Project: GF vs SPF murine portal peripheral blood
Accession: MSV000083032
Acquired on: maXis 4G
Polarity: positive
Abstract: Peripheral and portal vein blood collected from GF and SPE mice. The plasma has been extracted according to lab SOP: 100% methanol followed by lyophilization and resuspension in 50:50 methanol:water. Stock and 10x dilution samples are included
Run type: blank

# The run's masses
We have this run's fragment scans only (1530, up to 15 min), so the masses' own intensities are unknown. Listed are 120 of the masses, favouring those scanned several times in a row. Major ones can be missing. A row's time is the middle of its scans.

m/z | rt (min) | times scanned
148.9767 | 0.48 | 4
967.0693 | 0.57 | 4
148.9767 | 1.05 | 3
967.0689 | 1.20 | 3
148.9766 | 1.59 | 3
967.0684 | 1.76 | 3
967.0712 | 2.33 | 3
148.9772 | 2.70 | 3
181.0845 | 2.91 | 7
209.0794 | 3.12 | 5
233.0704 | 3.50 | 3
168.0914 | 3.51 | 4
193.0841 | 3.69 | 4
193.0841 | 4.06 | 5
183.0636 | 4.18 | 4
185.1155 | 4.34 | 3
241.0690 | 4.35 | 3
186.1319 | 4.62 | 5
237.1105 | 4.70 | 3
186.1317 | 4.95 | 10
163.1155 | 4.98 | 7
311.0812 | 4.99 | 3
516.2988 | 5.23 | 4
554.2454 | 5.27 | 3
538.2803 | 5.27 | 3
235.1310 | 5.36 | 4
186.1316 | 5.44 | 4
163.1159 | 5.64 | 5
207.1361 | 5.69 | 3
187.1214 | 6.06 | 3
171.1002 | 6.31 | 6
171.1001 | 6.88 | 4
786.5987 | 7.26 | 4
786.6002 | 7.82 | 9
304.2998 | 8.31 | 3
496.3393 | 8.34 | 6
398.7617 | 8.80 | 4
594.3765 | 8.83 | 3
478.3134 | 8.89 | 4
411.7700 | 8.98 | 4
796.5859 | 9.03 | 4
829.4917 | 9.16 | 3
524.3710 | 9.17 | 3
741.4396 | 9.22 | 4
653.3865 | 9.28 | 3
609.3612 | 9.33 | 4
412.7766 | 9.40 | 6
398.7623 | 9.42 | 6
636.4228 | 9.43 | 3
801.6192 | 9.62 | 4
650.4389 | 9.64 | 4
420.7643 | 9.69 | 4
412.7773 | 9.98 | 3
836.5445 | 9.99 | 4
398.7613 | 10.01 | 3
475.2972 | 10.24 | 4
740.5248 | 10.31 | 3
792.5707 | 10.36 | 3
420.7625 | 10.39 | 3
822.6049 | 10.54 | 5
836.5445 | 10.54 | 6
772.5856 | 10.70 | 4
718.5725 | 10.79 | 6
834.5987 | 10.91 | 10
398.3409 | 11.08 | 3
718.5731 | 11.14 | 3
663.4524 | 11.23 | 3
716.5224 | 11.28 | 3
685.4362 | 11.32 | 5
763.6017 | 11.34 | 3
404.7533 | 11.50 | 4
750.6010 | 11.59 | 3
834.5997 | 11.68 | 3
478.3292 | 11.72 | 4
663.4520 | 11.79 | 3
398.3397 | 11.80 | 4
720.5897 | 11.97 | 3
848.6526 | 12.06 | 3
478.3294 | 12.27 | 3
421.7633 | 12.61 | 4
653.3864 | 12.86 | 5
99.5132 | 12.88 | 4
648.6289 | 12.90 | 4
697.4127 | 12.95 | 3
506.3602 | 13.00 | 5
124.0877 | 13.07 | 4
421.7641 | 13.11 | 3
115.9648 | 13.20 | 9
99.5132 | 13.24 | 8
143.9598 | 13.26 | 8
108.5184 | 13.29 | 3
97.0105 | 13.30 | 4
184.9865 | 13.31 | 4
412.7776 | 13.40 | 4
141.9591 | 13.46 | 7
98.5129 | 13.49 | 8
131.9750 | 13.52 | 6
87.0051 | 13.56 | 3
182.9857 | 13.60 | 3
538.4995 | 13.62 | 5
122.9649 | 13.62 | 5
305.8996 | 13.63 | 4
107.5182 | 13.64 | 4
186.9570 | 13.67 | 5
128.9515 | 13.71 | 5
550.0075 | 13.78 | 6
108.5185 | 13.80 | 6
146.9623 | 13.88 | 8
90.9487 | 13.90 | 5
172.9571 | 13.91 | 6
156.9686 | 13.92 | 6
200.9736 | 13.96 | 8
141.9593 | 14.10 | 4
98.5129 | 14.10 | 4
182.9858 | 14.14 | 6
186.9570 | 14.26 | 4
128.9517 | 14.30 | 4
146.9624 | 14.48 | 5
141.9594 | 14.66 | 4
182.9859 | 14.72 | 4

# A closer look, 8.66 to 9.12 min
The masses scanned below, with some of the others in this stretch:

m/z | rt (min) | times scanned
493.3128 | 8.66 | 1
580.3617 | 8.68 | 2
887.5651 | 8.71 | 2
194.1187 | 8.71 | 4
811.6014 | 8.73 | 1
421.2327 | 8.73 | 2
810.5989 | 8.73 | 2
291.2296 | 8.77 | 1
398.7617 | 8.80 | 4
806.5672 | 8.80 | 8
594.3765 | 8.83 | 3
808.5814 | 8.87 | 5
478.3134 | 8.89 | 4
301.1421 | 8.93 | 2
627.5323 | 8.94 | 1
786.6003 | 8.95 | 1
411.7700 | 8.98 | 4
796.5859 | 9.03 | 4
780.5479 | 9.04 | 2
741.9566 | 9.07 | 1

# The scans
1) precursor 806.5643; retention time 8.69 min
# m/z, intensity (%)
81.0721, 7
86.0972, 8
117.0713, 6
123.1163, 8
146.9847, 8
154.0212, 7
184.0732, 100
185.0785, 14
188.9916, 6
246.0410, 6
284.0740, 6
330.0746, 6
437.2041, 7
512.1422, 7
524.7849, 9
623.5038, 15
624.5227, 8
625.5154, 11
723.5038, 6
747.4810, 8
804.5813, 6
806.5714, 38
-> Ion formula C46H81NO8P+; adduct and structure open. This scan alone may not settle the call. Confidence 0.95.
Peak assignments: 86.0972: C5H12N+ | 117.0713: C9H9+ | 146.9847: C4H4O4P+ | 246.0410: C12H8NO5+ | 284.0740: C19H10NO2+ | 330.0746: C13H17NO7P+ | 806.5714: C46H81NO8P+ precursor

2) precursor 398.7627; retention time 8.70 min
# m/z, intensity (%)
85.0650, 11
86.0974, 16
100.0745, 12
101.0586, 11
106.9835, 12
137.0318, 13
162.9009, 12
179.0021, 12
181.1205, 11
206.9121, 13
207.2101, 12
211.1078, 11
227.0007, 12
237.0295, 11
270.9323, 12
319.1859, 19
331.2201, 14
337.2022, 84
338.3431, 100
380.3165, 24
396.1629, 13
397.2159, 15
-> No confident match or formula.

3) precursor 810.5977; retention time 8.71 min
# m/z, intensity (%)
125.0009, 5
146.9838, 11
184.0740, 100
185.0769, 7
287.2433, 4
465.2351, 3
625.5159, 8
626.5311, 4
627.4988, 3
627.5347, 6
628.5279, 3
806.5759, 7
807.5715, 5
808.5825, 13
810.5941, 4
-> Probably PC 38:4, C46H84NO8P, as [M+H]+. This scan alone may not settle the call. Confidence 0.72.
Peak assignments: 125.0009: C2H6O4P+ | 184.0740: C5H15NO4P+

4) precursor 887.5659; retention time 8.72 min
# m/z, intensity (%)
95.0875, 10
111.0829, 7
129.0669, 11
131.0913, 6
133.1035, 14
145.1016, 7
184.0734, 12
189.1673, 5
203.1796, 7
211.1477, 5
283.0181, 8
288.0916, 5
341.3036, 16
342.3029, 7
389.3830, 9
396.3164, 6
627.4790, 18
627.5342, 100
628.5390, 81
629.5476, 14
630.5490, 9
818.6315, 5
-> Best ion formula, uncertain: C47H84O13P+.

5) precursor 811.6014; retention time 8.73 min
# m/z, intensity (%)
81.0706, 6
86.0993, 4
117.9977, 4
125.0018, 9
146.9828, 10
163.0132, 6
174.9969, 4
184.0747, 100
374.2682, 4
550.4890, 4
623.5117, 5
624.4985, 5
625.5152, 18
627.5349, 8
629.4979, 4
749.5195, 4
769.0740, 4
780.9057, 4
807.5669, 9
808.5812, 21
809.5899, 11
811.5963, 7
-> A weak lead: PC 38:4, C46H84NO8P, [M+H]+. What was isolated is the M+1 isotope of that ion. Confidence 0.59.

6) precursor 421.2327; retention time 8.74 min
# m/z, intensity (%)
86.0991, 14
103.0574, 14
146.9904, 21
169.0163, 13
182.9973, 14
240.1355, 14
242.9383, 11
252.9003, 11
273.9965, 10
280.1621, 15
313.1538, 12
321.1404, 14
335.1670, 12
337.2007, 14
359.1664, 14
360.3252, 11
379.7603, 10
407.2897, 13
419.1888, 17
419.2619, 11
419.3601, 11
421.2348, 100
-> Best ion formula, uncertain: C18H39NaO7P+. This scan alone may not settle the call.

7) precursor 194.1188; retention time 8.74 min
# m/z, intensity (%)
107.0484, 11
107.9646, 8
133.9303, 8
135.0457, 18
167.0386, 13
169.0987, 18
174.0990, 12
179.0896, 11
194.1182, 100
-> Ion formula C11H16NO2+; adduct and structure open. This scan alone may not settle the call.

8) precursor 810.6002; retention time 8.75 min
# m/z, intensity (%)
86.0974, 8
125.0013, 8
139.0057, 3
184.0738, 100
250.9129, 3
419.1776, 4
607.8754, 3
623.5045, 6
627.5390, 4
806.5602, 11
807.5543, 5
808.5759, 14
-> Probably PC 38:4, C46H84NO8P, as [M+H]+. Confidence 0.77.
Peak assignments: 86.0974: C5H12N+ | 125.0013: C2H6O4P+ | 184.0738: C5H15NO4P+ | 623.5045: C34H72O7P+ | 627.5390: C41H71O4+

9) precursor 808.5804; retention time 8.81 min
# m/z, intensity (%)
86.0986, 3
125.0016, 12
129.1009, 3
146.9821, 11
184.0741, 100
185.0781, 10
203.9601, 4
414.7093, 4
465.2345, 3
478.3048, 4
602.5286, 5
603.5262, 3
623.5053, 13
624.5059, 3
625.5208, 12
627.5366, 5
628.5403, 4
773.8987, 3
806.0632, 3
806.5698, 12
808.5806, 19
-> Best ion formula, uncertain: C44H84NNaO8P+. Confidence 0.58.
Peak assignments: 146.9821: C2H5NaO4P+ | 808.5806: C44H84NNaO8P+ precursor

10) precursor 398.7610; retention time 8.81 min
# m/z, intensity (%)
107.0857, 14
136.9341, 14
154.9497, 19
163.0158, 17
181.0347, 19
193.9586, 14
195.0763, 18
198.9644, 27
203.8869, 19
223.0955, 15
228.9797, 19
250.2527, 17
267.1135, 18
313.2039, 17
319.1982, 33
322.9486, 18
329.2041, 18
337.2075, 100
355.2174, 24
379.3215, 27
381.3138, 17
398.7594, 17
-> No confident match or formula.

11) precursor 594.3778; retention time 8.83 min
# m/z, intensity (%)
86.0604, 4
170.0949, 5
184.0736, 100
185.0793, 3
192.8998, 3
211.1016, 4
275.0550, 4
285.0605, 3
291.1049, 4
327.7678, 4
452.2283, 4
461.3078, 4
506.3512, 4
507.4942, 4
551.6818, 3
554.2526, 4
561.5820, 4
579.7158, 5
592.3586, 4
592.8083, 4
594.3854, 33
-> A weak lead: PC 21:1;O, C29H56NO9P, [M+H]+. Confidence 0.58.
Peak assignments: 86.0604: C4H8NO+ | 170.0949: C5H17NO3P+ | 184.0736: C5H15NO4P+ | 594.3854: C29H57NO9P+ precursor

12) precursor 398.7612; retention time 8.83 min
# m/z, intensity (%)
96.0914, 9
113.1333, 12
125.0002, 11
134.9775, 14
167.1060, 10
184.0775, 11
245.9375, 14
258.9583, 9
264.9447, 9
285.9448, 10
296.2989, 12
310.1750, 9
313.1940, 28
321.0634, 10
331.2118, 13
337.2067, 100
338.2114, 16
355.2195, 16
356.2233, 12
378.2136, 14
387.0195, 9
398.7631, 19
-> No annotation.

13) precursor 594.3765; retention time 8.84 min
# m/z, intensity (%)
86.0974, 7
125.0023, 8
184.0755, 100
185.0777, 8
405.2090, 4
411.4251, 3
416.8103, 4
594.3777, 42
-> A weak lead: PC 21:1;O, C29H56NO9P, [M+H]+. This scan alone may not settle the call. Confidence 0.54.
Peak assignments: 86.0974: C5H12N+ | 184.0755: C5H15NO4P+ | 594.3777: C29H57NO9P+ precursor

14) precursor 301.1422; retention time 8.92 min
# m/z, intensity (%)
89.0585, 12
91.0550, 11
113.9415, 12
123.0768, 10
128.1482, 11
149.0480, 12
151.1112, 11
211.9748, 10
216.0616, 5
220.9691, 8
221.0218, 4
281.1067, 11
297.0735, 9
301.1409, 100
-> Best ion formula, uncertain: C16H22NaO4+. This scan alone may not settle the call.

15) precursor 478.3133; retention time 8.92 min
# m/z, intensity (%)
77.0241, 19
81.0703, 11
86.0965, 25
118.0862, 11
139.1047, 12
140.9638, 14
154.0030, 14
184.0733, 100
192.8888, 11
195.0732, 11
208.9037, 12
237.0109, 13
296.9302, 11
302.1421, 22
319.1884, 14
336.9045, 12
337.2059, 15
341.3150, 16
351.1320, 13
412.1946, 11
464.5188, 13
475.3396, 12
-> No confident match or formula.

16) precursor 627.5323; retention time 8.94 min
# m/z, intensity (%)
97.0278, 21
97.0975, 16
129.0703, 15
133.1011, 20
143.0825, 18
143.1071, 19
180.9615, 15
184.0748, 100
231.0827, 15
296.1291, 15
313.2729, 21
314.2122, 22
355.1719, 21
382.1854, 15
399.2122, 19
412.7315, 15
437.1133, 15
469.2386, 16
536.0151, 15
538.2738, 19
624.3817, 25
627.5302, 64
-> No annotation.

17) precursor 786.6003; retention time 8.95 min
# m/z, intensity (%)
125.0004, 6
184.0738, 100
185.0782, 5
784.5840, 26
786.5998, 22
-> Lipid: PC 36:2 (C44H84NO8P, [M+H]+).
Peak assignments: 125.0004: C2H6O4P+ | 184.0738: C5H15NO4P+ | 786.5998: C44H85NO8P+ precursor

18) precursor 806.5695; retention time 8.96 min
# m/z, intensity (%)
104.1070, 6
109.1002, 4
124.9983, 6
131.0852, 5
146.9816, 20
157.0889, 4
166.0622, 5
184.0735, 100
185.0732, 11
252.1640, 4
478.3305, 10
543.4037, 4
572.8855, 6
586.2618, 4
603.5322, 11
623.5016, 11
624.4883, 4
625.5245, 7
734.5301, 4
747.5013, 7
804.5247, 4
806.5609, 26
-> Ion C46H81NO8P+, likely [M+H]+ of C46H80NO8P; structure open. Confidence 0.82.
Peak assignments: 104.1070: C5H14NO+ | 184.0735: C5H15NO4P+ | 478.3305: C24H49NO6P+ | 543.4037: C27H60O8P+ | 625.5245: C41H69O4+ | 734.5301: C46H73NO4P+ | 747.5013: C43H72O8P+

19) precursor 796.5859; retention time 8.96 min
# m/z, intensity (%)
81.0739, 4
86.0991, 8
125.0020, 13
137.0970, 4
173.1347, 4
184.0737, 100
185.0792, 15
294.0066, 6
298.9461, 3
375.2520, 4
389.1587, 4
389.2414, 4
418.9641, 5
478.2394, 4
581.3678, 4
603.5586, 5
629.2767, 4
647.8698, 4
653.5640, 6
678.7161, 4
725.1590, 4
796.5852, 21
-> Ion formula C45H83NO8P+; adduct and structure open. Confidence 1.00.
Peak assignments: 184.0737: C5H15NO4P+ | 796.5852: C45H83NO8P+ precursor

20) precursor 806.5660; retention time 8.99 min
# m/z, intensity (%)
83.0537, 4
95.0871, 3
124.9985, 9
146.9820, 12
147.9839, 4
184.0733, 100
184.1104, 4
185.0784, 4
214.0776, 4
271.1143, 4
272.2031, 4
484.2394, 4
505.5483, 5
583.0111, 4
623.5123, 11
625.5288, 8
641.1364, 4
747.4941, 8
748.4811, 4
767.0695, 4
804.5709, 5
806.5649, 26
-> Ion C46H81NO8P+, likely [M+H]+ of C46H80NO8P; structure open. Confidence 0.75.
Peak assignments: 184.1104: C6H19NO3P+ | 272.2031: C18H26NO+ | 806.5649: C46H81NO8P+ precursor

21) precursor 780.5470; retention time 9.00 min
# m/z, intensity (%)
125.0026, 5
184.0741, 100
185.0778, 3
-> Best ion formula, uncertain: C42H80NNaO8P+. Another ion of the same compound would help confirm this. Confidence 0.83.

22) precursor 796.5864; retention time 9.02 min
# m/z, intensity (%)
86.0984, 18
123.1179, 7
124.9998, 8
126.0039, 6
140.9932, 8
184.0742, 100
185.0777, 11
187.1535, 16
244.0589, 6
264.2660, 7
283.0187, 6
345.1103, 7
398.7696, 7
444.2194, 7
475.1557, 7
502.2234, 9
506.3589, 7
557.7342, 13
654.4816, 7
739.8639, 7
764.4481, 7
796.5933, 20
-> Ion formula C45H83NO8P+; adduct and structure open. Confidence 0.99.
Peak assignments: 123.1179: C9H15+ | 124.9998: C2H6O4P+ | 184.0742: C5H15NO4P+ | 244.0589: C6H15NO7P+ | 345.1103: C15H22O7P+ | 444.2194: C21H35NO7P+ | 796.5933: C45H83NO8P+ precursor

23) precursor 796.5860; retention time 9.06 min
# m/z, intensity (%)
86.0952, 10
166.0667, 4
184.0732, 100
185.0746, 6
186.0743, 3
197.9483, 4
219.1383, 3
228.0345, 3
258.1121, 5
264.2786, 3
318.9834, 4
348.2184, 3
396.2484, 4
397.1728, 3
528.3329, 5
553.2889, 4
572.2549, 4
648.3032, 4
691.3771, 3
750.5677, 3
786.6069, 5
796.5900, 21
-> Ion formula C45H83NO8P+; adduct and structure open. Confidence 0.99. Class: Glycerophospholipids.
Peak assignments: 258.1121: C8H21NO6P+ | 796.5900: C45H83NO8P+ precursor

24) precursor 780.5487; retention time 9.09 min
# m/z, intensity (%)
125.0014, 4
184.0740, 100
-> Ion formula C42H80NNaO8P+; adduct and structure open. Confidence 0.92. Class: Glycerophospholipids. Another ion of the same compound would help confirm this.

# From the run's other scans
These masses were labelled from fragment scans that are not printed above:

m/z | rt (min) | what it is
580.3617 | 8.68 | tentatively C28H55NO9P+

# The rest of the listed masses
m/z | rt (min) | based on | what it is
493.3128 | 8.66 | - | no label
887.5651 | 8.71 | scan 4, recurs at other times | tentatively C47H84O13P+ (perhaps background, or a peak's tail)
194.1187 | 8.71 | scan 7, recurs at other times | probably C11H16NO2+ (perhaps background, or a peak's tail)
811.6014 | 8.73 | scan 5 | perhaps an isotope peak of C46H85NO8P+
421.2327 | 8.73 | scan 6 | tentatively C18H39NaO7P+
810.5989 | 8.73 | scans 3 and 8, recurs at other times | likely PC 38:4, C46H84NO8P [M+H]+ (perhaps background, or a peak's tail)
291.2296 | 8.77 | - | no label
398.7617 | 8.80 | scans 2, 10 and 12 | no label
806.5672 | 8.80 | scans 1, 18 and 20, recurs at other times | probably C46H80NO8P [M+H]+ (perhaps background, or a peak's tail)
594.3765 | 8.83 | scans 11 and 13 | tentatively PC 21:1;O, C29H56NO9P [M+H]+
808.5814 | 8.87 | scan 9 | tentatively C44H84NNaO8P+
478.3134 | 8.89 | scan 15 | no label
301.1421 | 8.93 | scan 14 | tentatively C16H22NaO4+
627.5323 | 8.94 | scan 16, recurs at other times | no label (perhaps background, or a peak's tail)
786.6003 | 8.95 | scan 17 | PC 36:2, C44H84NO8P [M+H]+
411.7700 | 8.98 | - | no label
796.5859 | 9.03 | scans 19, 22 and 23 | C45H83NO8P+
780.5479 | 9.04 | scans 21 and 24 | tentatively C42H80NNaO8P+
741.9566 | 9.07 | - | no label